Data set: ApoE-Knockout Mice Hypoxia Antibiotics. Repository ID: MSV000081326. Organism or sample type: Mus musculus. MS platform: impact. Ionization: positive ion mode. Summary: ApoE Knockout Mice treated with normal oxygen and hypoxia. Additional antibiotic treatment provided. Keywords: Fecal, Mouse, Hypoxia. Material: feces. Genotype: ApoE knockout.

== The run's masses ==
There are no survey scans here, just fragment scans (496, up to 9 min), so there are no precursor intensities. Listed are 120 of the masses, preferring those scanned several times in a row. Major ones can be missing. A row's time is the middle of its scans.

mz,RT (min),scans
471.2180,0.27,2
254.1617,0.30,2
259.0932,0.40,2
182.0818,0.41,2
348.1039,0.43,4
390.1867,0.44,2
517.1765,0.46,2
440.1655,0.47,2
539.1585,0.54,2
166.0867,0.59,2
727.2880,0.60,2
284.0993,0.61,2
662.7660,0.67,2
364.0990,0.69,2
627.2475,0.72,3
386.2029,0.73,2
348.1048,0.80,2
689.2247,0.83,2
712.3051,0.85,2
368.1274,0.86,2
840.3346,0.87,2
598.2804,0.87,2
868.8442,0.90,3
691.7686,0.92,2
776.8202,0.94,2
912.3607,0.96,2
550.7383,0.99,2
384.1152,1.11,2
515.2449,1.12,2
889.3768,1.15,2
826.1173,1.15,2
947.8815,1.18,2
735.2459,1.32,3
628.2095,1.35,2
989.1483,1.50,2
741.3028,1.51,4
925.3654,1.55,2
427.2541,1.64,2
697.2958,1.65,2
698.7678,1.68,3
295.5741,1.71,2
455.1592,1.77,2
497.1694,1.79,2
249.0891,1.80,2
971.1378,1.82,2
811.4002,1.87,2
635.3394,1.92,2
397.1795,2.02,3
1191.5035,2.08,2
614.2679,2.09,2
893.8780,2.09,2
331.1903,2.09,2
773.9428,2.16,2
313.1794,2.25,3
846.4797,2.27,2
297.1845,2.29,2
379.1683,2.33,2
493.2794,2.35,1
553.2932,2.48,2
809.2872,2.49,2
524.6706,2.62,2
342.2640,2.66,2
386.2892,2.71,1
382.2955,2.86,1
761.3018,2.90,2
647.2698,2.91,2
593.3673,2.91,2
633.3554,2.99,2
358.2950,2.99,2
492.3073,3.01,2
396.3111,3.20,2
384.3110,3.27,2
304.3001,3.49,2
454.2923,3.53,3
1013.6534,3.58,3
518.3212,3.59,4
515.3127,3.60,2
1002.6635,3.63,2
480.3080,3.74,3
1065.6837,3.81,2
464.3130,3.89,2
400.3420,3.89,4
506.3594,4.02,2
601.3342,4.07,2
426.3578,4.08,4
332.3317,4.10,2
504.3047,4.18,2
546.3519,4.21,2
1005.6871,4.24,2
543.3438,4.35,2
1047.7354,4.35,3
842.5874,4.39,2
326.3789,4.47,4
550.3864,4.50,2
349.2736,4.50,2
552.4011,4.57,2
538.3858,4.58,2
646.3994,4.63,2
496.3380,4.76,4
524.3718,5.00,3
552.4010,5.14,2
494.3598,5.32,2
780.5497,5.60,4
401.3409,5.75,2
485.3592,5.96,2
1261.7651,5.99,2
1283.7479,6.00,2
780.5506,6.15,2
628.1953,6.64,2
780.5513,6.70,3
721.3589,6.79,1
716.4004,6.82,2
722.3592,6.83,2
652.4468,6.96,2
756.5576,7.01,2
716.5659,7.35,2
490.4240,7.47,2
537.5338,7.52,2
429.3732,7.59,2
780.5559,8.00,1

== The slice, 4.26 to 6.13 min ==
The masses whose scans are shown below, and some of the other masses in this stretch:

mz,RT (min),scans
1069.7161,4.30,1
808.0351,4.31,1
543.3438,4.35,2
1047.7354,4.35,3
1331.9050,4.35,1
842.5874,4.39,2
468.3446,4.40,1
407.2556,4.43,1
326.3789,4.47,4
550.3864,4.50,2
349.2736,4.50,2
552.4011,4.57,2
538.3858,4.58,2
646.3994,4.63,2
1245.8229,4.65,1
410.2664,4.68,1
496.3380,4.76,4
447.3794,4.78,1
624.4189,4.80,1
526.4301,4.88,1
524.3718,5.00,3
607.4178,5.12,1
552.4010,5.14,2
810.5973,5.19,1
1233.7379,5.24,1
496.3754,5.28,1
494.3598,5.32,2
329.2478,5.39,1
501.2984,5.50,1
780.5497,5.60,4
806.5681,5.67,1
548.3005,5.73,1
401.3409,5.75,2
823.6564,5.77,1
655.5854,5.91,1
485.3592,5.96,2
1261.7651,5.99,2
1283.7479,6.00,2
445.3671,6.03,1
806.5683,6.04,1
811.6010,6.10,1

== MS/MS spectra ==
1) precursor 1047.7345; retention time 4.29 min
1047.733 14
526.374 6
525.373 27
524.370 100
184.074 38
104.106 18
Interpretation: Composition C52H109N2O14P2+; not identified further. Some main peaks are unassigned, so the spectrum may be mixed.

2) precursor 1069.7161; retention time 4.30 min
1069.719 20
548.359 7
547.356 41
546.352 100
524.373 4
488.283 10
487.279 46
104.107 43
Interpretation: Composition C52H108N2NaO14P2+; not identified further. Some main peaks are unassigned, so the spectrum may be mixed.

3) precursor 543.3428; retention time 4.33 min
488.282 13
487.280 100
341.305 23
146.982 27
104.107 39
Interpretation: Likely the lipid LPS 18:0 (C24H48NO9P, [M+NH4]+). Another ion of the same compound would help confirm this.
Peak assignments: m/z 104.107 C5H14NO+ | m/z 341.305 C21H41O3+ | m/z 487.280 C20H44N2O9P+ loss of C4H8

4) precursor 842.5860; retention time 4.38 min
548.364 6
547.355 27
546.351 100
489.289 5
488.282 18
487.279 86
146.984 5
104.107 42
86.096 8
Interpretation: Best ion formula, uncertain: C46H85NO10P+. A better scan would help confirm this.
Peak assignments: m/z 86.096 C5H12N+ | m/z 104.107 C5H14NO+ | m/z 146.984 C4H4O4P+ | m/z 487.279 C25H44O7P+

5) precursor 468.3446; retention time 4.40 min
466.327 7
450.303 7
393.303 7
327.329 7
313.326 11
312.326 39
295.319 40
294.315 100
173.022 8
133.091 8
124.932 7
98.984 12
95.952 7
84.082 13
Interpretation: Tentatively the lipid LPE O-18:0 (C23H50NO6P, [M+H]+).
Peak assignments: m/z 98.984 H4O4P+ | m/z 294.315 C20H40N+ | m/z 312.326 C20H42NO+

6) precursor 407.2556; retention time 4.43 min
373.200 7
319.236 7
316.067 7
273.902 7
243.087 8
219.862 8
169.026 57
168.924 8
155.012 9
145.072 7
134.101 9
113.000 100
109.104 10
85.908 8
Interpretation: Likely formula C20H39O6P ([M+H]+, ion C20H40O6P+). A better scan would help confirm this.
Structure candidates, most likely first: 0.11 CCCCCCCCCCCCCCCC(=O)OCC1COP(=O)(OC)O1 as [M+H]+ (in silico) | 0.06 CCCCCCCCCCCCCCCC(=O)OCC(O)COP(=O)(O)OC as [M+H-H2O]+ | 0.83 something else
Peak assignments: m/z 113.000 CH6O4P+ | m/z 169.026 C4H10O5P+

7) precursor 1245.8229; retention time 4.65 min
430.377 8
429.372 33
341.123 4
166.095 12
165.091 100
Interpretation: Best ion formula, uncertain: C70H117O18+.
Peak assignments: m/z 165.091 C10H13O2+ | m/z 341.123 C16H21O8+ | m/z 429.372 C29H49O2+

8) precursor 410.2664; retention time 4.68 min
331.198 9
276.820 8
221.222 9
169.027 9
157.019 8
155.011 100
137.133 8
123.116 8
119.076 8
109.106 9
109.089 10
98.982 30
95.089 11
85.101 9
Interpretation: [M+NH4]+ of C19H37O6P; a weak lead is CPA(16:0/0:0), CCCCCCCCCCCCCCCC(=O)OCC1COP(=O)(O)O1 or something close to it. A better scan would help confirm this.
Peak assignments: m/z 85.101 C6H13+ | m/z 123.116 C9H15+ | m/z 137.133 C10H17+ | m/z 155.011 C3H8O5P+

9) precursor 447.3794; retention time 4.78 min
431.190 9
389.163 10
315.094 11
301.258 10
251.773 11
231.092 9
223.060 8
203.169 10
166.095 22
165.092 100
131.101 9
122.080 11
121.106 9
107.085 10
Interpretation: Best ion formula, uncertain: C29H51O3+. A better scan would help confirm this.

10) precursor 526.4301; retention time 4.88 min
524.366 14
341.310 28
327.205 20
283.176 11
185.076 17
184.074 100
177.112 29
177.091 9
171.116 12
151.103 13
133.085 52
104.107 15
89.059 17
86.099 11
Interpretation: By mass alone: 104.107 C5H14NO+, 89.059 C4H9O2+. Formula: undetermined. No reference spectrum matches.

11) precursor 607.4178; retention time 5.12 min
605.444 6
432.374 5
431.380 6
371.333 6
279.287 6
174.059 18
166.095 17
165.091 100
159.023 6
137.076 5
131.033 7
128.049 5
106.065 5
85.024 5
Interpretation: Composition C35H59O8+; not identified further. A better scan would help confirm this.
Peak assignments: m/z 165.091 C10H13O2+

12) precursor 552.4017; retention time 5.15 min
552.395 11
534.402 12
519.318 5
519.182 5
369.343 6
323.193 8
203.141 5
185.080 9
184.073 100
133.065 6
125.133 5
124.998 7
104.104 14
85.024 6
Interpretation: Tentatively the lipid LPC 20:0 or its isomer PC O-20:0 (C28H58NO7P, [M+H]+).
Peak assignments: m/z 125.133 C9H17+ | m/z 133.065 C9H9O+ | m/z 184.073 C5H15NO4P+ | m/z 185.080 C9H13O4+ | m/z 552.395 C28H59NO7P+ (precursor)

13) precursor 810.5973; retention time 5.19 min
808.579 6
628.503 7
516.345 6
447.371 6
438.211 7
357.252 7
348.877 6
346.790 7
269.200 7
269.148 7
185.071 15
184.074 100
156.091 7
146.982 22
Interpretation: Likely formula C46H84NO8P ([M+H]+, ion C46H85NO8P+). Class: Glycerophospholipids.
Peak assignments: m/z 184.074 C5H15NO4P+ | m/z 516.345 C27H51NO6P+ | m/z 628.503 C36H71NO5P+

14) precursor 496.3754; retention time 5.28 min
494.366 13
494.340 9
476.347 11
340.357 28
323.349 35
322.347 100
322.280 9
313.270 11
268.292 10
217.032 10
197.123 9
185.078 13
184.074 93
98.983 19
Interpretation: Composition C25H55NO6P+; not identified further. A better scan would help confirm this.

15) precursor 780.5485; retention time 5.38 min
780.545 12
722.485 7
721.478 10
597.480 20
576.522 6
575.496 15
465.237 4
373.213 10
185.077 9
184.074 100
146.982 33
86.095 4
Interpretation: Best ion formula, uncertain: C42H80NNaO8P+.
Peak assignments: m/z 86.095 C5H12N+ | m/z 146.982 C2H5NaO4P+ | m/z 465.237 C23H39NaO6P+ | m/z 721.478 C39H71NaO8P+ loss of C3H9N

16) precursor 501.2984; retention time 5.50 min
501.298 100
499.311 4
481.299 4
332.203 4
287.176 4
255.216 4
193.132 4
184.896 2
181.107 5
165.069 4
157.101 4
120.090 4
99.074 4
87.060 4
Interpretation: Best ion formula, uncertain: C31H42NaO4+. Another ion of the same compound would help confirm this.

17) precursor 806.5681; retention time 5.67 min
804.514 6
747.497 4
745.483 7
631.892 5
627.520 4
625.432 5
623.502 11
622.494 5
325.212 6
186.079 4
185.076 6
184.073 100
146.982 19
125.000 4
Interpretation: Likely the lipid PC 38:6 (C46H80NO8P, [M+H]+).
Peak assignments: m/z 125.000 C2H6O4P+ | m/z 184.073 C5H15NO4P+ | m/z 325.212 C15H34O5P+ | m/z 747.497 C43H72O8P+ loss of C3H9N

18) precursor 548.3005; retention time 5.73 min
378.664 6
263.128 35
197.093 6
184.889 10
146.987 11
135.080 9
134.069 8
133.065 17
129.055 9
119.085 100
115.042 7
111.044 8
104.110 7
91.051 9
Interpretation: By mass alone: 119.085 C9H11+. Formula: undetermined. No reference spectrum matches.

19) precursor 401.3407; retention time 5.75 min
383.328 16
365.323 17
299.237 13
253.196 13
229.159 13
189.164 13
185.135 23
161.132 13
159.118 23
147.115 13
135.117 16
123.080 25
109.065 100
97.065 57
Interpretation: Likely formula C27H44O2 ([M+H]+, ion C27H45O2+). Class: Steroids and steroid derivatives.
Structure candidates for C27H44O2 [M+H]+, most likely first: 0.35 CC(C)CC(O)CC(C)C1CCC2C3CCC4=CC(=O)CCC4(C)C3CCC12C | 0.07 CC(C)CCCC(C)C1(O)CCC2C3CCC4=CC(=O)CCC4(C)C3CCC21C | 0.05 3-oxocholest-4-en-26-ol, CC(CO)CCCC(C)C1CCC2C3CCC4=CC(=O)CCC4(C)C3CCC12C | 0.53 something else
Peak assignments: m/z 97.065 C6H9O+ | m/z 109.065 C7H9O+ | m/z 123.080 C8H11O+ | m/z 135.117 C10H15+ | m/z 161.132 C12H17+ | m/z 189.164 C14H21+ | m/z 229.159 C16H21O+ | m/z 299.237 C21H31O+ | m/z 383.328 C27H43O+ loss of H2O

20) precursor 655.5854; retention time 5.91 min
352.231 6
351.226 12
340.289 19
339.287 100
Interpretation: Best ion formula, uncertain: C38H80NaO6+.

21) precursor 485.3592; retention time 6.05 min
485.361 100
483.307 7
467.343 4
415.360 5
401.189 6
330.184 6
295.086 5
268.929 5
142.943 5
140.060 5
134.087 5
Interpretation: Composition C29H50NaO4+; not identified further. Another ion of the same compound would help confirm this.

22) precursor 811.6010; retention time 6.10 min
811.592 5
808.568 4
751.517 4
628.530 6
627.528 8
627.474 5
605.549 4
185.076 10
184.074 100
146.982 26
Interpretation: Tentatively the lipid PC 38:4 (C46H84NO8P, [M+H]+). What was isolated is the M+1 isotope of that ion.

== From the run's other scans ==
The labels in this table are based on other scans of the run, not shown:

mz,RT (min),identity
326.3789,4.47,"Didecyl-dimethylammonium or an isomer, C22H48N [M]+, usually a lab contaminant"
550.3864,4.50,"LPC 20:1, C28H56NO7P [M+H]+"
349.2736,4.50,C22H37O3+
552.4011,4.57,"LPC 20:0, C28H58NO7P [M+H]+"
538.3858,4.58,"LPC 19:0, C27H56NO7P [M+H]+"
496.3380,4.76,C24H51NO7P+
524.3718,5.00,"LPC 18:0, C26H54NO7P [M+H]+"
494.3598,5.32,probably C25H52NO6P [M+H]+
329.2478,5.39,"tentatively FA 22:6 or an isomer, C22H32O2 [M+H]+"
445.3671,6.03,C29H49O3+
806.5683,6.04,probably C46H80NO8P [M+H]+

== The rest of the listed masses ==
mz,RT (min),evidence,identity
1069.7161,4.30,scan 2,probably C52H108N2NaO14P2+ (the spectrum may be mixed)
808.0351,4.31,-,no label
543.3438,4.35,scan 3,"likely LPS 18:0, C24H48NO9P [M+NH4]+"
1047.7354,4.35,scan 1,probably C52H109N2O14P2+ (the spectrum may be mixed)
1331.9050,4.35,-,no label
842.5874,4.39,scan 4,tentatively C46H85NO10P+
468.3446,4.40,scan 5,"tentatively LPE O-18:0, C23H50NO6P [M+H]+"
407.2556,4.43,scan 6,probably C20H39O6P [M+H]+
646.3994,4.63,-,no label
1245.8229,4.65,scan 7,tentatively C70H117O18+
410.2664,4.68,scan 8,"tentatively CPA(16:0/0:0) or an isomer, C19H37O6P [M+NH4]+"
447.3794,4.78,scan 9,tentatively C29H51O3+
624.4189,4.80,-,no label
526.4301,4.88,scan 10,no label
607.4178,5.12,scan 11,probably C35H59O8+
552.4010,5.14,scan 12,"tentatively LPC 20:0 or its isomer PC O-20:0, C28H58NO7P [M+H]+, often an added standard"
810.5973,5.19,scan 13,probably C46H84NO8P [M+H]+
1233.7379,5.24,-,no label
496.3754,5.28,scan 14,probably C25H55NO6P+
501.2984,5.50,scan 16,tentatively C31H42NaO4+
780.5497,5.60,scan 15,tentatively C42H80NNaO8P+
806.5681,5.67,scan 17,"likely PC 38:6, C46H80NO8P [M+H]+"
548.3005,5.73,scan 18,no label
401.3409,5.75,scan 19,probably C27H44O2 [M+H]+
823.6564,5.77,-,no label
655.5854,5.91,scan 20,tentatively C38H80NaO6+
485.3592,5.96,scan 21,probably C29H50NaO4+
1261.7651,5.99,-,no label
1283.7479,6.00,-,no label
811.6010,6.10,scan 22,perhaps an isotope peak of C46H85NO8P+